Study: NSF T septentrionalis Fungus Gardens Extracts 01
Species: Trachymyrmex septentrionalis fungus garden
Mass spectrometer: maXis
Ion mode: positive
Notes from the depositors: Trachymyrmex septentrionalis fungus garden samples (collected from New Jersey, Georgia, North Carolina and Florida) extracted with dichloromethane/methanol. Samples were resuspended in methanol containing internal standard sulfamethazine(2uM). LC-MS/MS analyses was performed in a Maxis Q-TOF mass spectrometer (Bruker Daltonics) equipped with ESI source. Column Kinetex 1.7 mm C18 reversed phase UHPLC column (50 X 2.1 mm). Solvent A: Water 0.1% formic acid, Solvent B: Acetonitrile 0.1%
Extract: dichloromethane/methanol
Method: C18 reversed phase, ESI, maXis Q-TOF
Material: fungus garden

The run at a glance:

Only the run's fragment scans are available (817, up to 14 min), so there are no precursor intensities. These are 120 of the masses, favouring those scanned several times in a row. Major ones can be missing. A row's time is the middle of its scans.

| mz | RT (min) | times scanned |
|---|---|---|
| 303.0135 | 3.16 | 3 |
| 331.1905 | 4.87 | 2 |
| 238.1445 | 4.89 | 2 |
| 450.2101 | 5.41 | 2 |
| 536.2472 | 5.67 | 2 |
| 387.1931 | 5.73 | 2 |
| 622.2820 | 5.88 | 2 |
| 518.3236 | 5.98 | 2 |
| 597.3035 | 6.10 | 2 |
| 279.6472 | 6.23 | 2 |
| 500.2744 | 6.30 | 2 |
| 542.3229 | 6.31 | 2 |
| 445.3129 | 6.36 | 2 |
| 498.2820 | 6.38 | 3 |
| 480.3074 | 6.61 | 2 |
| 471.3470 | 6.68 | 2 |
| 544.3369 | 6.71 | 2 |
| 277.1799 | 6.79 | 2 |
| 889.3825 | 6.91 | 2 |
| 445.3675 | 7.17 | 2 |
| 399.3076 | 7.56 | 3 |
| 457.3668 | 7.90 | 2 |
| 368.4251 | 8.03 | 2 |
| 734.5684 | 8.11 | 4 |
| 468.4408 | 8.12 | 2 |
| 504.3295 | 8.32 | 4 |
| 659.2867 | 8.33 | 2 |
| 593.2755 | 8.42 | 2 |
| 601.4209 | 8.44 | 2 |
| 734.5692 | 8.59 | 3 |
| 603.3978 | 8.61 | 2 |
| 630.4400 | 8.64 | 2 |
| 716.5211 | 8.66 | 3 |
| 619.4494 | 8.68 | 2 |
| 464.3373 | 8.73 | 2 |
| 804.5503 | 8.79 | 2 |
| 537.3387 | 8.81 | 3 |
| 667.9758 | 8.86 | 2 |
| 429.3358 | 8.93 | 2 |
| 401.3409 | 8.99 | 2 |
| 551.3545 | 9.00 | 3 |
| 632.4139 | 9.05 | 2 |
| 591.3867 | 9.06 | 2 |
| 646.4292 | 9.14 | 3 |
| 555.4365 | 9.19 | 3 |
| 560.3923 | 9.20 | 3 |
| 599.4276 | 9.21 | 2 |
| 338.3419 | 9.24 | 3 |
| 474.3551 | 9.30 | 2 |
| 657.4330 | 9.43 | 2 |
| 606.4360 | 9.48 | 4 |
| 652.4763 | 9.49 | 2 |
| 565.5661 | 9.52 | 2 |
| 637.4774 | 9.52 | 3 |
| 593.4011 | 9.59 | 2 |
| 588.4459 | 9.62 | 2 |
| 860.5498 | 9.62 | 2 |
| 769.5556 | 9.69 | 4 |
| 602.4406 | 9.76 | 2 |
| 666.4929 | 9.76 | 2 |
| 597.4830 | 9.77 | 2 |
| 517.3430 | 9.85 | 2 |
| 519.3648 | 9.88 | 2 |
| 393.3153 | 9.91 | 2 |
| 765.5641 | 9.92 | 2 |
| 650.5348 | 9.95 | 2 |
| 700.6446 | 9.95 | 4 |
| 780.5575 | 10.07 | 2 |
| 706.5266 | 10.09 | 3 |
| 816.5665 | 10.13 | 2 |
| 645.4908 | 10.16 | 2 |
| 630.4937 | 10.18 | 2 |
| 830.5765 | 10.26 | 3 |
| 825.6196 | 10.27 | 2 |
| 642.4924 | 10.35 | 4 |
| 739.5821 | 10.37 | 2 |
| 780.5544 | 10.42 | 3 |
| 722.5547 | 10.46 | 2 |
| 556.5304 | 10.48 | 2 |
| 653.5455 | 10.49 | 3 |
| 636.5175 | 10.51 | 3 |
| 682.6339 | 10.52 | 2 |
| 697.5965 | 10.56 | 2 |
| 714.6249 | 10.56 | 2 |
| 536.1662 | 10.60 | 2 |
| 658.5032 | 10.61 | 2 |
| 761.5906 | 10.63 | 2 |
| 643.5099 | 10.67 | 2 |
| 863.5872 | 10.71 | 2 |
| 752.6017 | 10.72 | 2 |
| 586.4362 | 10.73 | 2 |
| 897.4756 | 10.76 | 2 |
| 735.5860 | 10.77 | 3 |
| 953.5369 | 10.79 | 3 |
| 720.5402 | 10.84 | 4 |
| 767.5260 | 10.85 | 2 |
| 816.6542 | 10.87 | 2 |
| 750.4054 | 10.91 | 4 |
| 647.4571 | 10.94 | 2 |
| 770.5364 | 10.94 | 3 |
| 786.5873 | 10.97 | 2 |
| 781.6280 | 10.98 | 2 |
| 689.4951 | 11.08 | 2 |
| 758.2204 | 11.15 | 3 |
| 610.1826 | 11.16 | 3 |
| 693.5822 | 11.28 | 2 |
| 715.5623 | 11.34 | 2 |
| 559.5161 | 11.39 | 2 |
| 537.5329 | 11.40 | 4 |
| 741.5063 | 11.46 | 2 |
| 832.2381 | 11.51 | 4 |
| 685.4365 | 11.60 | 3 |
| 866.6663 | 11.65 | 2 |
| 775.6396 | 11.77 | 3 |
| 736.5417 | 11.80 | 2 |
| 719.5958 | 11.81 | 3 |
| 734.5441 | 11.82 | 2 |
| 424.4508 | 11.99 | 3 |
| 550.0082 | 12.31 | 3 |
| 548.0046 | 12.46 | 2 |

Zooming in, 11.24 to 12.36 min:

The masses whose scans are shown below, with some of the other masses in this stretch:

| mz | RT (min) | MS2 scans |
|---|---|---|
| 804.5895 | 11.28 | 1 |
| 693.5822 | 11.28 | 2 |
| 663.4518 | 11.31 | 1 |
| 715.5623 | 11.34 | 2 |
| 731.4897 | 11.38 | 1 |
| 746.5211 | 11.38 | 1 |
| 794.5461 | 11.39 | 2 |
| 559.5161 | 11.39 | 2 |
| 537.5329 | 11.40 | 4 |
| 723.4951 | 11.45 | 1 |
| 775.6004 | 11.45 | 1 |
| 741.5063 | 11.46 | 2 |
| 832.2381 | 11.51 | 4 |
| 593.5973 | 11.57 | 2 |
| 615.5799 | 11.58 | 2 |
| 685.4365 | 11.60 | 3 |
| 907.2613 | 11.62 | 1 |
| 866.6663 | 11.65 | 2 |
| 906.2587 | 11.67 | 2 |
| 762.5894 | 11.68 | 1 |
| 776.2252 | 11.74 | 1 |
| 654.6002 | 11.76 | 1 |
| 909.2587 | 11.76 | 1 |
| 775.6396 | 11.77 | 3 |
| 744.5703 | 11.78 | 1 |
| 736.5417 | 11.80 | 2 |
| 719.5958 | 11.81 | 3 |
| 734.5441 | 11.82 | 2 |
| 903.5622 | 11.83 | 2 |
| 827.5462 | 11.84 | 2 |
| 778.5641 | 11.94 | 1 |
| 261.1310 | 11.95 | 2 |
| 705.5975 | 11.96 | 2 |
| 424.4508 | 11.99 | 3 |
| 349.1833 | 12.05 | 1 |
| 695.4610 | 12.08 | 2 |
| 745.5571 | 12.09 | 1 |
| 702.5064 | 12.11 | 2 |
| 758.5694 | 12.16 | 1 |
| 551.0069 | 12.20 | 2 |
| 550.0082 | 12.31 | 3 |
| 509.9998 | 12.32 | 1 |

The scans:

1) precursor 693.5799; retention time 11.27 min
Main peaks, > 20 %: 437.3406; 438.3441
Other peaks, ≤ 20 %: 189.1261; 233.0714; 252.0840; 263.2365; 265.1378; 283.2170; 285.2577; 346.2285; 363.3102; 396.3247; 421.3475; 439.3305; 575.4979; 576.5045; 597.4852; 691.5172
Ion formula probably C46H77O4+. This scan alone may not settle the call.
Fragment ions:
  263.2365 = C18H31O+
  285.2577 = C21H33+
  421.3475 = C30H45O+
  437.3406 = C30H45O2+
  597.4852 = C39H65O4+ (loss of C7H12)

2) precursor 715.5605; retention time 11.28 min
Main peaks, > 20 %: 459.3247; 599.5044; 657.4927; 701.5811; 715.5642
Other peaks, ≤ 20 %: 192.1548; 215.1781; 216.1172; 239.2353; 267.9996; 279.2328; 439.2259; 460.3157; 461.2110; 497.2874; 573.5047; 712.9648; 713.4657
Ion formula probably C46H76NaO4+. This scan alone may not settle the call. Some main peaks are unassigned, so the spectrum may be mixed.

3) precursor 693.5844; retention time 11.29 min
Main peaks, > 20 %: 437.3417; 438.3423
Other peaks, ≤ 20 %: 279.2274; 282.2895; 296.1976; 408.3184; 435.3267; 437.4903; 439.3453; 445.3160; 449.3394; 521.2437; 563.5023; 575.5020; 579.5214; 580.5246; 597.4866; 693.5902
Ion formula probably C46H77O4+. This scan alone may not settle the call.
Fragment ions:
  435.3267 = C30H43O2+
  437.3417 = C30H45O2+
  575.5020 = C37H67O4+
  597.4866 = C39H65O4+ (loss of C7H12)

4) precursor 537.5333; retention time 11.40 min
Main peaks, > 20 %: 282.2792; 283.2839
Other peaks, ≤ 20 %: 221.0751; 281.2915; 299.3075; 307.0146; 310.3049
[M+H]+ of C34H68N2O2; a weak lead is N-[2-(hexadecanoylamino)ethyl]hexadecanamide, CCCCCCCCCCCCCCCC(=O)NCCNC(=O)CCCCCCCCCCCCCCC or something close to it. This scan alone may not settle the call.
Fragment ions:
  282.2792 = C18H36NO+

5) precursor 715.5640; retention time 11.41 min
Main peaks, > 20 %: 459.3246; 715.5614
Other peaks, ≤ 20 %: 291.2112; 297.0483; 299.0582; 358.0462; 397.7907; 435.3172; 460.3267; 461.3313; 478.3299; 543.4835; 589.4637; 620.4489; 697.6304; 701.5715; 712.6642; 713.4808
Ion formula probably C46H76NaO4+. This scan alone may not settle the call.
Fragment ions:
  291.2112 = C22H27+
  459.3246 = C30H44NaO2+
  589.4637 = C40H61O3+
  715.5614 = precursor

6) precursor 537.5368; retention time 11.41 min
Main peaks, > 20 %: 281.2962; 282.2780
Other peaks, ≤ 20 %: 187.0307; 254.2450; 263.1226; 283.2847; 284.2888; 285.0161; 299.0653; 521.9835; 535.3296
[M+H]+ of C34H68N2O2; a weak lead is N-[2-(hexadecanoylamino)ethyl]hexadecanamide, CCCCCCCCCCCCCCCC(=O)NCCNC(=O)CCCCCCCCCCCCCCC or something close to it. Class: Fatty Acyls. This scan alone may not settle the call.
Fragment ions:
  281.2962 = C18H37N2+
  282.2780 = C18H36NO+

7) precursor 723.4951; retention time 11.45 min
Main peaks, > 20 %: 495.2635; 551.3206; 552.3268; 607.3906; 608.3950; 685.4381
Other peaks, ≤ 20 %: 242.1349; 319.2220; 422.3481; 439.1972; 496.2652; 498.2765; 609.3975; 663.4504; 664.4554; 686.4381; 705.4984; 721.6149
Ion formula probably C39H73NaO8P+. This scan alone may not settle the call. Some main peaks are unassigned, so the spectrum may be mixed.

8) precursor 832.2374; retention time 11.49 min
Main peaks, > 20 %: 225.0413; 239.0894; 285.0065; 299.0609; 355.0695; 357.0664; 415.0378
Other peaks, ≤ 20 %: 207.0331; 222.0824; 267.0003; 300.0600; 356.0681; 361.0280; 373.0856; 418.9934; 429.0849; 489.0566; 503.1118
Reads as siloxane background ion. This scan alone may not settle the call.

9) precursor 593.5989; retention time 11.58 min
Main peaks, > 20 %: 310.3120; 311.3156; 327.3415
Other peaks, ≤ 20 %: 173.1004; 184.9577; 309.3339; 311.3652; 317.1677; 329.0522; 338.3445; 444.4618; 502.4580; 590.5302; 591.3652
Ion formula probably C38H77N2O2+.

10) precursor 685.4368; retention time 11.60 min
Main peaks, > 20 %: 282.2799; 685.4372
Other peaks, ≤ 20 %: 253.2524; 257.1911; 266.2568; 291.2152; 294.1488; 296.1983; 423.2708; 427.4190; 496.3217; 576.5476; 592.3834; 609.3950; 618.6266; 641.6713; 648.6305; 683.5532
Ion formula probably C42H63NaO4P+. Another ion of the same compound would help confirm this.

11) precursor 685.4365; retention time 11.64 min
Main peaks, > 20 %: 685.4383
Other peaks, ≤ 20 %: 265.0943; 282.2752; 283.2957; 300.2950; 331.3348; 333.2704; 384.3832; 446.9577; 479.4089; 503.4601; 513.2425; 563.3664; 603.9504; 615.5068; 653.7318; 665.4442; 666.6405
Ion formula probably C42H63NaO4P+. Another ion of the same compound would help confirm this.

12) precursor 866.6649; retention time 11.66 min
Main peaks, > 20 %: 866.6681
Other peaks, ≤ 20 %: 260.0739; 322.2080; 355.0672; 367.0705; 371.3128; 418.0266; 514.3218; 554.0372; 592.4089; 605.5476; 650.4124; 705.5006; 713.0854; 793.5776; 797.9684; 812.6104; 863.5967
Ion formula probably C48H93NNaO10+. Another ion of the same compound would help confirm this.

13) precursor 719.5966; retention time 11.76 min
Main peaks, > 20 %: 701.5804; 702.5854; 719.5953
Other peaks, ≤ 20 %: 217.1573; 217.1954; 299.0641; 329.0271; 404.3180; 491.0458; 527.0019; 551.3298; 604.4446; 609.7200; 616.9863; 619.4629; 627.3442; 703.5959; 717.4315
Ion formula probably C46H80NaO4+. This scan alone may not settle the call.

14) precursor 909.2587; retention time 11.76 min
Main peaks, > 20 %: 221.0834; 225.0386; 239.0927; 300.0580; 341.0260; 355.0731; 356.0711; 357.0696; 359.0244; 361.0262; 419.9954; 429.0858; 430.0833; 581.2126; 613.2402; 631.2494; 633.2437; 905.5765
Reads as siloxane background ion. This scan alone may not settle the call.

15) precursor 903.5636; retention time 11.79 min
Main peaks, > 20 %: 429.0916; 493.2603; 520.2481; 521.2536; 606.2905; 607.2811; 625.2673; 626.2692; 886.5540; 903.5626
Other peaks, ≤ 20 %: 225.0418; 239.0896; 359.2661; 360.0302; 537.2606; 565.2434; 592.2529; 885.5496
Ion formula probably C55H75N4O7+.
Fragment ions:
  225.0418 = C13H7NO3+•
  239.0896 = C10H13N3O4+•
  520.2481 = C34H34NO4+
  565.2434 = C33H33N4O5+
  607.2811 = C37H39N2O6+
  625.2673 = C35H37N4O7+
  885.5496 = C55H73N4O6+ (loss of H2O)
  903.5626 = precursor

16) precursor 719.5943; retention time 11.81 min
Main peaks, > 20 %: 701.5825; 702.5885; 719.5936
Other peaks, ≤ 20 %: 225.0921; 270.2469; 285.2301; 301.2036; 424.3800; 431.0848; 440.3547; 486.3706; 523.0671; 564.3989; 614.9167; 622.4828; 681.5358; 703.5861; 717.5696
Likely formula C46H80O4 ([M+Na]+, ion C46H80NaO4+). This scan alone may not settle the call.
Fragment ions:
  701.5825 = C46H78NaO3+ (loss of H2O)
  702.5885 = C46H79NaO3+•
  719.5936 = precursor

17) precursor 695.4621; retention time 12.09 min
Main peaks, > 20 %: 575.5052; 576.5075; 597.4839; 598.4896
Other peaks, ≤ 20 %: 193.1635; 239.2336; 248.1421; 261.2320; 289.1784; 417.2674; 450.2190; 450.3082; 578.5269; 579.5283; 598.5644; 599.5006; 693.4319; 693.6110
Likely formula C37H69O8P ([M+Na]+, ion C37H69NaO8P+). Class: Glycerophospholipids.
Fragment ions:
  597.4839 = C37H66NaO4+ (loss of H3PO4)
  599.5006 = C37H68NaO4+ (loss of HO4P)

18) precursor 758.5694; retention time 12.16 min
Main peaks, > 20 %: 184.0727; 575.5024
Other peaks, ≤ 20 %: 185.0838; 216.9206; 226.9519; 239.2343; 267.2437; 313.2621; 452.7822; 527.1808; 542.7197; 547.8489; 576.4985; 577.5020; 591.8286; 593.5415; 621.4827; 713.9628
The ion is C42H81NO8P+.
Fragment ions:
  184.0727 = C5H15NO4P+
  575.5024 = C37H67O4+
  576.4985 = C36H66NO4+
  621.4827 = C34H70O7P+

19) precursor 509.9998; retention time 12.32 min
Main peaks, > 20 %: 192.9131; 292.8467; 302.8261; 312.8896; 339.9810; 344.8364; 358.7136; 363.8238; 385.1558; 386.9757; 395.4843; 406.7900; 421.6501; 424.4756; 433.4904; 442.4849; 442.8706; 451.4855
Reads as inorganic or metal-containing ion.

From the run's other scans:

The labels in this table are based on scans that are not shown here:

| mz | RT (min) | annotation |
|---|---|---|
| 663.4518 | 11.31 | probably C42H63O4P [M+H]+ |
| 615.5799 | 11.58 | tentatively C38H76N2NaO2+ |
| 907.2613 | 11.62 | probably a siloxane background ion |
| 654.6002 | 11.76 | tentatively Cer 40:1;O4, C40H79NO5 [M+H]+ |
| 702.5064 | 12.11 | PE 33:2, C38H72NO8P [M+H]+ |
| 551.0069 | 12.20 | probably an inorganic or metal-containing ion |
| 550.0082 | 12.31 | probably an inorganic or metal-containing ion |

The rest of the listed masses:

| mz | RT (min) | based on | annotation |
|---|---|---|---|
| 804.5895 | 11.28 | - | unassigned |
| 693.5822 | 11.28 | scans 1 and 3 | tentatively C46H77O4+ |
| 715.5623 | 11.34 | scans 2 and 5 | tentatively C46H76NaO4+ (the spectrum may be mixed) |
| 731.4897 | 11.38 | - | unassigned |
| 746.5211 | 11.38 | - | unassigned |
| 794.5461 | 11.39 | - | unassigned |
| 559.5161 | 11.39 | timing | probably [M+Na]+ of the molecule that gives 537.5329 (tentatively N-[2-(hexadecanoylamino)ethyl]hexadecanamide or an isomer), usually a lab contaminant |
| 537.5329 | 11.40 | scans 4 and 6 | tentatively N-[2-(hexadecanoylamino)ethyl]hexadecanamide or an isomer, C34H68N2O2 [M+H]+, usually a lab contaminant |
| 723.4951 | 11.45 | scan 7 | tentatively C39H73NaO8P+ (the spectrum may be mixed) |
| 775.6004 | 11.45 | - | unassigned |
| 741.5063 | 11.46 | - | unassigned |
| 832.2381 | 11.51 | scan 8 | probably a siloxane background ion |
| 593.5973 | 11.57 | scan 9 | tentatively C38H77N2O2+ |
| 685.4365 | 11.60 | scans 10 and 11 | tentatively C42H63NaO4P+ |
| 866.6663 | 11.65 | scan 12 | tentatively C48H93NNaO10+ |
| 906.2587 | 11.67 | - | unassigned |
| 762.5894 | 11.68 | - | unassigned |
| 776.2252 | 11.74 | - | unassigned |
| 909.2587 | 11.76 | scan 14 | probably a siloxane background ion |
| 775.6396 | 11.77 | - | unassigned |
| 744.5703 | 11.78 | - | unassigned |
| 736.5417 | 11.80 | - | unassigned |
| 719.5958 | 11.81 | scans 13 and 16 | probably C46H80O4 [M+Na]+ |
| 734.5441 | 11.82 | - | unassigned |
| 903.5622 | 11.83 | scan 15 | tentatively C55H75N4O7+ |
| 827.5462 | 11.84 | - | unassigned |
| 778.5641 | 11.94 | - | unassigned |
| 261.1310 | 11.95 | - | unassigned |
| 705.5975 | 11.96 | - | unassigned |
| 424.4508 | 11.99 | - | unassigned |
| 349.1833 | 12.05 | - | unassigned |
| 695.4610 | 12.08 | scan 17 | probably C37H69O8P [M+Na]+ |
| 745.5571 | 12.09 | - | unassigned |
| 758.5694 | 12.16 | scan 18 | C42H81NO8P+ |
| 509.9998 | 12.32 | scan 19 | probably an inorganic or metal-containing ion |

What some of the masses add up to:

- At 11.40 min, 2 masses probably come from one molecule, tentatively N-[2-(hexadecanoylamino)ethyl]hexadecanamide or an isomer (C34H68N2O2), usually a lab contaminant: 537.5329 [M+H]+ and 559.5161 [M+Na]+.